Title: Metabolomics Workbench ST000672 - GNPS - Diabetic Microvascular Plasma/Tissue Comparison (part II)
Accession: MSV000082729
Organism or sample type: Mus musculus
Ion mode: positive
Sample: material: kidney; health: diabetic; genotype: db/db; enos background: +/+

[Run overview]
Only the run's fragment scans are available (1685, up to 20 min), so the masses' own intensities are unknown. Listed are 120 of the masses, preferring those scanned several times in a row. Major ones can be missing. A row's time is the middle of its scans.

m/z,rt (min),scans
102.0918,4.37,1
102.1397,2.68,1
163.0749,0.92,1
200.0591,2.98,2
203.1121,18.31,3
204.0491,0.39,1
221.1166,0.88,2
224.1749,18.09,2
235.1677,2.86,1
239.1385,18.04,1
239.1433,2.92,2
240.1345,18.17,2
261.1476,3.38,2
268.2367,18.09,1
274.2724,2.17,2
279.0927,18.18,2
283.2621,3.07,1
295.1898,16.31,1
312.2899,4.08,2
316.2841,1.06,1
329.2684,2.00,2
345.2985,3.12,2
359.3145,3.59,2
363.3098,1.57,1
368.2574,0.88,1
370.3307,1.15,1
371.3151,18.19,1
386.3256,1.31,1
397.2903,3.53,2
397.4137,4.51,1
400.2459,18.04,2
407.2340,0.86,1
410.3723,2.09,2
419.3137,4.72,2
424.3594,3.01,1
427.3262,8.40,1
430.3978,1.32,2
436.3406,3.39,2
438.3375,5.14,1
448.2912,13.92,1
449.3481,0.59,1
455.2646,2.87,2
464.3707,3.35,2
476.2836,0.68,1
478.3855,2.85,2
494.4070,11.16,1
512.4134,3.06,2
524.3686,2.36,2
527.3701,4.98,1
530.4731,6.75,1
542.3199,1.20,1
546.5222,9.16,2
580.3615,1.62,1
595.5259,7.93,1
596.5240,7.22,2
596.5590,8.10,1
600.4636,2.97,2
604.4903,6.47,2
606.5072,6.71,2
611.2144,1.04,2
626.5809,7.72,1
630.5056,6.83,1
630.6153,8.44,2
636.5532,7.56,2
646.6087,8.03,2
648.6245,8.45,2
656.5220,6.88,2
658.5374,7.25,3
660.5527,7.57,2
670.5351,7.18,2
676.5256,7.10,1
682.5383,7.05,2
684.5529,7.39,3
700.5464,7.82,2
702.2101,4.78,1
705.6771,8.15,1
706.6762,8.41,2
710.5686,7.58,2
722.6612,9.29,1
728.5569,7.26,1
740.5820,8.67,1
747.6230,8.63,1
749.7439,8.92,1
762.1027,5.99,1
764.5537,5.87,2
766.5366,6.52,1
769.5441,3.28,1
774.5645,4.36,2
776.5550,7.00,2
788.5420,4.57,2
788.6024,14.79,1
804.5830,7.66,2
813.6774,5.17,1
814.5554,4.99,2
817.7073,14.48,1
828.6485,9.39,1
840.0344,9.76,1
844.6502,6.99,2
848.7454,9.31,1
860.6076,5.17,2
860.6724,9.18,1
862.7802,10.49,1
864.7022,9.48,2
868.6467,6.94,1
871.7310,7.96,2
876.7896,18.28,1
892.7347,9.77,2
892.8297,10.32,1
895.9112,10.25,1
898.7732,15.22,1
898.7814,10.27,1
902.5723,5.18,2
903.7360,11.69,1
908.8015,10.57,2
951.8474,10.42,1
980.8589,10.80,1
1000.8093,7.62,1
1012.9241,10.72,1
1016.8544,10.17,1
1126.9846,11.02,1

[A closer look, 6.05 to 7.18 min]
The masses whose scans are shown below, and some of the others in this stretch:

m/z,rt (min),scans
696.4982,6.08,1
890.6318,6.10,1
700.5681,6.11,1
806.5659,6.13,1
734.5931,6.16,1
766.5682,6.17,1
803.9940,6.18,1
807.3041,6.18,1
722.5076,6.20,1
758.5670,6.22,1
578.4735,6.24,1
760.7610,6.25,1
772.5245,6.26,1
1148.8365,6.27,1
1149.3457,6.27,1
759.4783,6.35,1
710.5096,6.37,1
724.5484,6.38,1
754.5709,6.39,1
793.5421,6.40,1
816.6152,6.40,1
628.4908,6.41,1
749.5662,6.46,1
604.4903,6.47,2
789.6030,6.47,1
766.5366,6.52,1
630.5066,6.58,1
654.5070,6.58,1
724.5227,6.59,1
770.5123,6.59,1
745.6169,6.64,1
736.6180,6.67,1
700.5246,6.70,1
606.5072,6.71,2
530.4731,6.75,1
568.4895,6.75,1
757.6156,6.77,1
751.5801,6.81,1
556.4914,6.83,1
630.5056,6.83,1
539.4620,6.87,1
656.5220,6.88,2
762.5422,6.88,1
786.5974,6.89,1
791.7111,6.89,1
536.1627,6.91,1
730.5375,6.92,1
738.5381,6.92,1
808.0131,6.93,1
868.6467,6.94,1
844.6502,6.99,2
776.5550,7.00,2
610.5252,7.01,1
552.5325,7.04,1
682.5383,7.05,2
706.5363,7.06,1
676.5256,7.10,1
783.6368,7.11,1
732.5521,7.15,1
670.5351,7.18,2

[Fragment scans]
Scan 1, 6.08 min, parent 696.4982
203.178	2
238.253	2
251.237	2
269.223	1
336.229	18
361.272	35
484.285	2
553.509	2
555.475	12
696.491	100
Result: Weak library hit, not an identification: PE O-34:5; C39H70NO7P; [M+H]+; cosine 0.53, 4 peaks.

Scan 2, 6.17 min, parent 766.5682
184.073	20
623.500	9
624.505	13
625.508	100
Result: Best ion formula, uncertain: C44H81NO7P+. Estimated probability 0.82. Class: Glycerophospholipids.
Assigned peaks:
184.073 C5H15NO4P+

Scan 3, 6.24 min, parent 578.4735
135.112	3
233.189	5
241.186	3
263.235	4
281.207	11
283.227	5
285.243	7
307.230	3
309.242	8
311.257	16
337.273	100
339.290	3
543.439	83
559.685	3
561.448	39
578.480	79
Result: Likely formula C35H60O5 ([M+NH4]+, ion C35H64NO5+). Estimated probability 0.85. Class: Glycerolipids.
Assigned peaks:
578.480 C35H64NO5+ precursor
561.448 C35H61O5+ (NH3 lost)
543.439 C35H59O4+ (H2O + NH3 lost)
337.273 C21H37O3+
311.257 C19H35O3+
309.242 C19H33O3+
285.243 C17H33O3+
283.227 C17H31O3+

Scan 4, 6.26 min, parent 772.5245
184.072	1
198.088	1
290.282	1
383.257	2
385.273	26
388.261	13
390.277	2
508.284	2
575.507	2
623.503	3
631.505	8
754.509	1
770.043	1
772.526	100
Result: Likely the lipid PE O-40:9 (C45H74NO7P, [M+H]+). Estimated probability 0.70.
Assigned peaks:
772.526 C45H75NO7P+ precursor
508.284 C27H43NO6P+
390.277 C20H41NO4P+
198.088 C6H17NO4P+

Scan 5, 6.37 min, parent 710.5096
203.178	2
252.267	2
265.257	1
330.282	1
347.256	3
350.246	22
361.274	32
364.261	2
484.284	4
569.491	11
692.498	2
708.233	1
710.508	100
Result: Best ion formula, uncertain: C40H73NO7P+.
Assigned peaks:
710.508 C40H73NO7P+ precursor
692.498 C40H71NO6P+ (H2O lost)
569.491 C38H65O3+
484.284 C25H43NO6P+
361.274 C23H37O3+
347.256 C22H35O3+

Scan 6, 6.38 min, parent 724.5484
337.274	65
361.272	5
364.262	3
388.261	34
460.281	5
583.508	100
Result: Ranked ion formulas (unconfirmed): C45H74NO6+ 0.48.

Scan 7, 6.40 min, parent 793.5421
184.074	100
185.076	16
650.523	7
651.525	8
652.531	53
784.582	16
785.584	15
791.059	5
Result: Best ion formula, uncertain: C44H78N2O8P+. Estimated probability 0.70.
Assigned peaks:
652.531 C42H70NO4+
184.074 C5H15NO4P+

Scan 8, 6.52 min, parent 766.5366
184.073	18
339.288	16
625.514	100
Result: The ion is C43H77NO8P+.

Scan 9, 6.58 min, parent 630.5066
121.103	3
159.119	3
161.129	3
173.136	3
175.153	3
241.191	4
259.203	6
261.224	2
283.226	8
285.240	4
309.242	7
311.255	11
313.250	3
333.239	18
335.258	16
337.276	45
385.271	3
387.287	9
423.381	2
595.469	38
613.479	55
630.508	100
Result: The ion is C39H68NO5+. Estimated probability 1.00. Class: Glycerolipids.
Assigned peaks:
630.508 C39H68NO5+ precursor
613.479 C39H65O5+ (NH3 lost)
595.469 C39H63O4+ (H2O + NH3 lost)
423.381 C27H51O3+
387.287 C25H39O3+
335.258 C21H35O3+
309.242 C19H33O3+
283.226 C17H31O3+

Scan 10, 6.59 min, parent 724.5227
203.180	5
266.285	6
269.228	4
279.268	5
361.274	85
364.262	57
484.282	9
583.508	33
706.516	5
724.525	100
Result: A weak lead: PE O-36:5, C41H74NO7P, [M+H]+. Estimated probability 0.59.
Assigned peaks:
724.525 C41H75NO7P+ precursor
706.516 C41H73NO6P+ (H2O lost)
583.508 C39H67O3+
484.282 C25H43NO6P+
361.274 C23H37O3+
279.268 C19H35O+
269.228 C20H29+
266.285 C18H36N+
203.180 C15H23+

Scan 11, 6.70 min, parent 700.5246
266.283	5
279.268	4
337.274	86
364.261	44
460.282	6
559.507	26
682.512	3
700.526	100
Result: A weak lead: PE O-34:3, C39H74NO7P, [M+H]+. Estimated probability 0.58.
Assigned peaks:
700.526 C39H75NO7P+ precursor
559.507 C37H67O3+
460.282 C23H43NO6P+
364.261 C18H39NO4P+
337.274 C21H37O3+
279.268 C19H35O+
266.283 C18H36N+

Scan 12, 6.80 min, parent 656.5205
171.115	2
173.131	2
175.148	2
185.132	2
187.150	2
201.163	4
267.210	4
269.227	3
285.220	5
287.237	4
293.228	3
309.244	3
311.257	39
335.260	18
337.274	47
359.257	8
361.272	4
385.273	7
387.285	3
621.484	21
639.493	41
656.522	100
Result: diacylglycerol; DG 38:7; C41H66O5; [M+NH4]+. Sum composition; the individual chains are not resolved.
Assigned peaks:
656.522 C41H70NO5+ precursor
621.484 C41H65O4+ (H2O + NH3 lost)
385.273 C25H37O3+
361.272 C23H37O3+
359.257 C23H35O3+
337.274 C21H37O3+
335.260 C21H35O3+
311.257 C19H35O3+
309.244 C19H33O3+
293.228 C22H29+
287.237 C20H31O+
285.220 C20H29O+
269.227 C20H29+
267.210 C20H27+
201.163 C15H21+
185.132 C14H17+
175.148 C13H19+

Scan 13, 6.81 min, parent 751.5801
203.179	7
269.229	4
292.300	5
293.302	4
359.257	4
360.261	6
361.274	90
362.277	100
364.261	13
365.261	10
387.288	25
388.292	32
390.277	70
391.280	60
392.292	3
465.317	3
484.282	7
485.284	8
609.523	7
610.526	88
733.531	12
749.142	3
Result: Ranked ion formulas (unconfirmed): C43H79N2O8+ 0.14.

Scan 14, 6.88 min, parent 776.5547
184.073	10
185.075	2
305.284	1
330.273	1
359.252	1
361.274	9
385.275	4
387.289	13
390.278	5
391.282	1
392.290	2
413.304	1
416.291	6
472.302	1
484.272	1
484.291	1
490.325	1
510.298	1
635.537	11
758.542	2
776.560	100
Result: The ion is C45H79NO7P+. Estimated probability 0.99. Class: Glycerophospholipids.
Assigned peaks:
776.560 C45H79NO7P+ precursor
510.298 C27H45NO6P+
416.291 C22H43NO4P+
392.290 C24H40O4+•
387.289 C25H39O3+
385.275 C25H37O3+
361.274 C23H37O3+
305.284 C21H37O+
184.073 C5H15NO4P+

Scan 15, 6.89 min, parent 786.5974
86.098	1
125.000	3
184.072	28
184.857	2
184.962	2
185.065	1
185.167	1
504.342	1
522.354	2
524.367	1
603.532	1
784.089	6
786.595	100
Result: PC 36:2, C44H84NO8P, [M+H]+; phosphatidylcholine by its class-specific fragments. Only the total of carbons and double bonds is known.
Assigned peaks:
786.595 C44H85NO8P+ precursor
522.354 C26H53NO7P+
184.072 C5H15NO4P+
125.000 C2H6O4P+

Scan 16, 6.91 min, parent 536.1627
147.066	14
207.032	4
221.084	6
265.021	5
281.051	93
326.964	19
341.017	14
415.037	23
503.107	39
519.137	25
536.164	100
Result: Reads as siloxane background ion. Estimated probability 0.95.

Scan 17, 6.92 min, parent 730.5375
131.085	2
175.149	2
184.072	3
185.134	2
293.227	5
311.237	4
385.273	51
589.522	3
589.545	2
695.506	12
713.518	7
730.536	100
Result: The ion is C47H72NO5+. Estimated probability 0.99. Class: Glycerolipids.
Assigned peaks:
730.536 C47H72NO5+ precursor
695.506 C47H67O4+ (H2O + NH3 lost)
385.273 C25H37O3+
311.237 C22H31O+
293.227 C22H29+

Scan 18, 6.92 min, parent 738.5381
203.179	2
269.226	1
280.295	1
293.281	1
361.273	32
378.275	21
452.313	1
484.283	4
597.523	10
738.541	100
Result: Likely formula C42H76NO7P ([M+H]+, ion C42H77NO7P+). Estimated probability 0.99. Class: Glycerophospholipids.
Assigned peaks:
738.541 C42H77NO7P+ precursor
597.523 C40H69O3+
484.283 C25H43NO6P+
452.313 C22H47NO6P+
378.275 C19H41NO4P+
361.273 C23H37O3+
203.179 C15H23+

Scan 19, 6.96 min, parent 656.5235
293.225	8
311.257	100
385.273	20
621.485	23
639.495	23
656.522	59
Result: The fragments point to diacylglycerol: DG 16:1_22:6, C41H66O5, [M+NH4]+.
Assigned peaks:
656.522 C41H70NO5+ precursor
639.495 C41H67O5+ (NH3 lost)
621.485 C41H65O4+ (H2O + NH3 lost)
385.273 C25H37O3+
311.257 C19H35O3+
293.225 C22H29+

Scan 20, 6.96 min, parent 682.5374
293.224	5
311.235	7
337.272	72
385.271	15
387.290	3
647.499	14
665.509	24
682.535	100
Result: Formula only (level 4): C41H73NO5, [M+Na]+.
Assigned peaks:
682.535 C41H73NNaO5+ precursor
665.509 C41H70NaO5+ (NH3 lost)
387.290 C25H39O3+

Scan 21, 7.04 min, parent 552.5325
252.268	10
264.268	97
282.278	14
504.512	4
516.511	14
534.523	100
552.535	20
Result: ceramide; Cer 18:1;O2/17:0; C35H69NO3; [M+H]+.
Assigned peaks:
552.535 C35H70NO3+ precursor
534.523 C35H68NO2+ (H2O lost)
516.511 C35H66NO+ (2 H2O lost)
282.278 C18H36NO+
264.268 C18H34N+
252.268 C17H34N+

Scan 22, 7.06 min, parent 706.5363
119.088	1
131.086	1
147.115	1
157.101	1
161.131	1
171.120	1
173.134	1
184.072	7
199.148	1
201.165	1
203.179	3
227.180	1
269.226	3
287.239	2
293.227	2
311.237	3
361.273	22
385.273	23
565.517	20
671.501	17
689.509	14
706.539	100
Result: The ion is best explained as C45H72NO5+.
Assigned peaks:
706.539 C45H72NO5+ precursor
671.501 C45H67O4+ (H2O + NH3 lost)
385.273 C25H37O3+
361.273 C23H37O3+
311.237 C22H31O+
293.227 C22H29+
287.239 C20H31O+
269.226 C20H29+
227.180 C17H23+
203.179 C15H23+
199.148 C15H19+
157.101 C12H13+
131.086 C10H11+

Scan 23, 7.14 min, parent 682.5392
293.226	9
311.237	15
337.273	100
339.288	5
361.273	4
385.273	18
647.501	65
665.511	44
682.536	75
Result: Level 3: DG 18:2_22:6 | C43H68O5 | [M+NH4]+. Double-bond positions are not determined.
Assigned peaks:
682.536 C43H72NO5+ precursor
665.511 C43H69O5+ (NH3 lost)
647.501 C43H67O4+ (H2O + NH3 lost)
385.273 C25H37O3+
361.273 C23H37O3+
339.288 C21H39O3+
337.273 C21H37O3+
311.237 C22H31O+
293.226 C22H29+

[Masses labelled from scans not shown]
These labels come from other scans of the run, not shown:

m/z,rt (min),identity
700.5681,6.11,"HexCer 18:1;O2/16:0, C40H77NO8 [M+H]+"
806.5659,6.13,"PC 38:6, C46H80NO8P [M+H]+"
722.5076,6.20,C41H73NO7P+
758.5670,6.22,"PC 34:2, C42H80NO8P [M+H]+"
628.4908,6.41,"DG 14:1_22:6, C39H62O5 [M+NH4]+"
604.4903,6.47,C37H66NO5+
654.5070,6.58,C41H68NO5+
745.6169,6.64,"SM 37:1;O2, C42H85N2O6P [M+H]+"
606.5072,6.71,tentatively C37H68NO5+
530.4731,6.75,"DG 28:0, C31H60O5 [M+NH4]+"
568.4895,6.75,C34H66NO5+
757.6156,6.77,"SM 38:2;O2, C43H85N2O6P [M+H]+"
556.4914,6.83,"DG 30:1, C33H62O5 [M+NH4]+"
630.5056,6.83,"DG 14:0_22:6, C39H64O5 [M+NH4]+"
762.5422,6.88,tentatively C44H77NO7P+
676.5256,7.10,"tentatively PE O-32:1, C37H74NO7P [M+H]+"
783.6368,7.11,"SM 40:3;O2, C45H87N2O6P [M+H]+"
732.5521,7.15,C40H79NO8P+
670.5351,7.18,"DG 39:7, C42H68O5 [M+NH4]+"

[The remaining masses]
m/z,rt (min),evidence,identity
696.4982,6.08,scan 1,no label
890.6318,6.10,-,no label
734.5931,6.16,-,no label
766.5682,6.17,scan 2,tentatively C44H81NO7P+
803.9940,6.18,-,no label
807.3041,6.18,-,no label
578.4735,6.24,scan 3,probably C35H60O5 [M+NH4]+
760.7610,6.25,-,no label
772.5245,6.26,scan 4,"likely PE O-40:9, C45H74NO7P [M+H]+"
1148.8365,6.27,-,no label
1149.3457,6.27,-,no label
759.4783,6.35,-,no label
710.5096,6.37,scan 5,tentatively C40H73NO7P+
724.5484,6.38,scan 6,no label
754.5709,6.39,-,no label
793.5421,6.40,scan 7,tentatively C44H78N2O8P+
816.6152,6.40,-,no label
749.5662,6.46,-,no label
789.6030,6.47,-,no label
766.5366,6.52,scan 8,probably C43H77NO8P+
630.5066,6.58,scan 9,C39H68NO5+
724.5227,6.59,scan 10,"tentatively PE O-36:5, C41H74NO7P [M+H]+"
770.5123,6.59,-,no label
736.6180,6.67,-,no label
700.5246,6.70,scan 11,"tentatively PE O-34:3, C39H74NO7P [M+H]+"
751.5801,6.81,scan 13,no label
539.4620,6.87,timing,probably [M+H]+ of the molecule that gives 556.4914 (DG 30:1)
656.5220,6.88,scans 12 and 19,"DG 38:7, C41H66O5 [M+NH4]+"
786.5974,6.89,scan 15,"PC 36:2, C44H84NO8P [M+H]+"
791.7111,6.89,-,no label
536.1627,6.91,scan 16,probably a siloxane background ion
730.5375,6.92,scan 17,C47H72NO5+
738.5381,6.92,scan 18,probably C42H76NO7P [M+H]+
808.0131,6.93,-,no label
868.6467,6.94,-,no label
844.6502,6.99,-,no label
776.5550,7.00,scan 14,C45H79NO7P+
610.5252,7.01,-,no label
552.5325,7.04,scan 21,"Cer 18:1;O2/17:0, C35H69NO3 [M+H]+"
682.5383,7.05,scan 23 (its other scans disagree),"DG 18:2_22:6, C43H68O5 [M+NH4]+"
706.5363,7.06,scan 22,C45H72NO5+

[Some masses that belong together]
- At 6.83 min, 2 masses probably come from one molecule, DG 30:1 (C33H62O5): 556.4914 [M+NH4]+ and 539.4620 [M+H]+.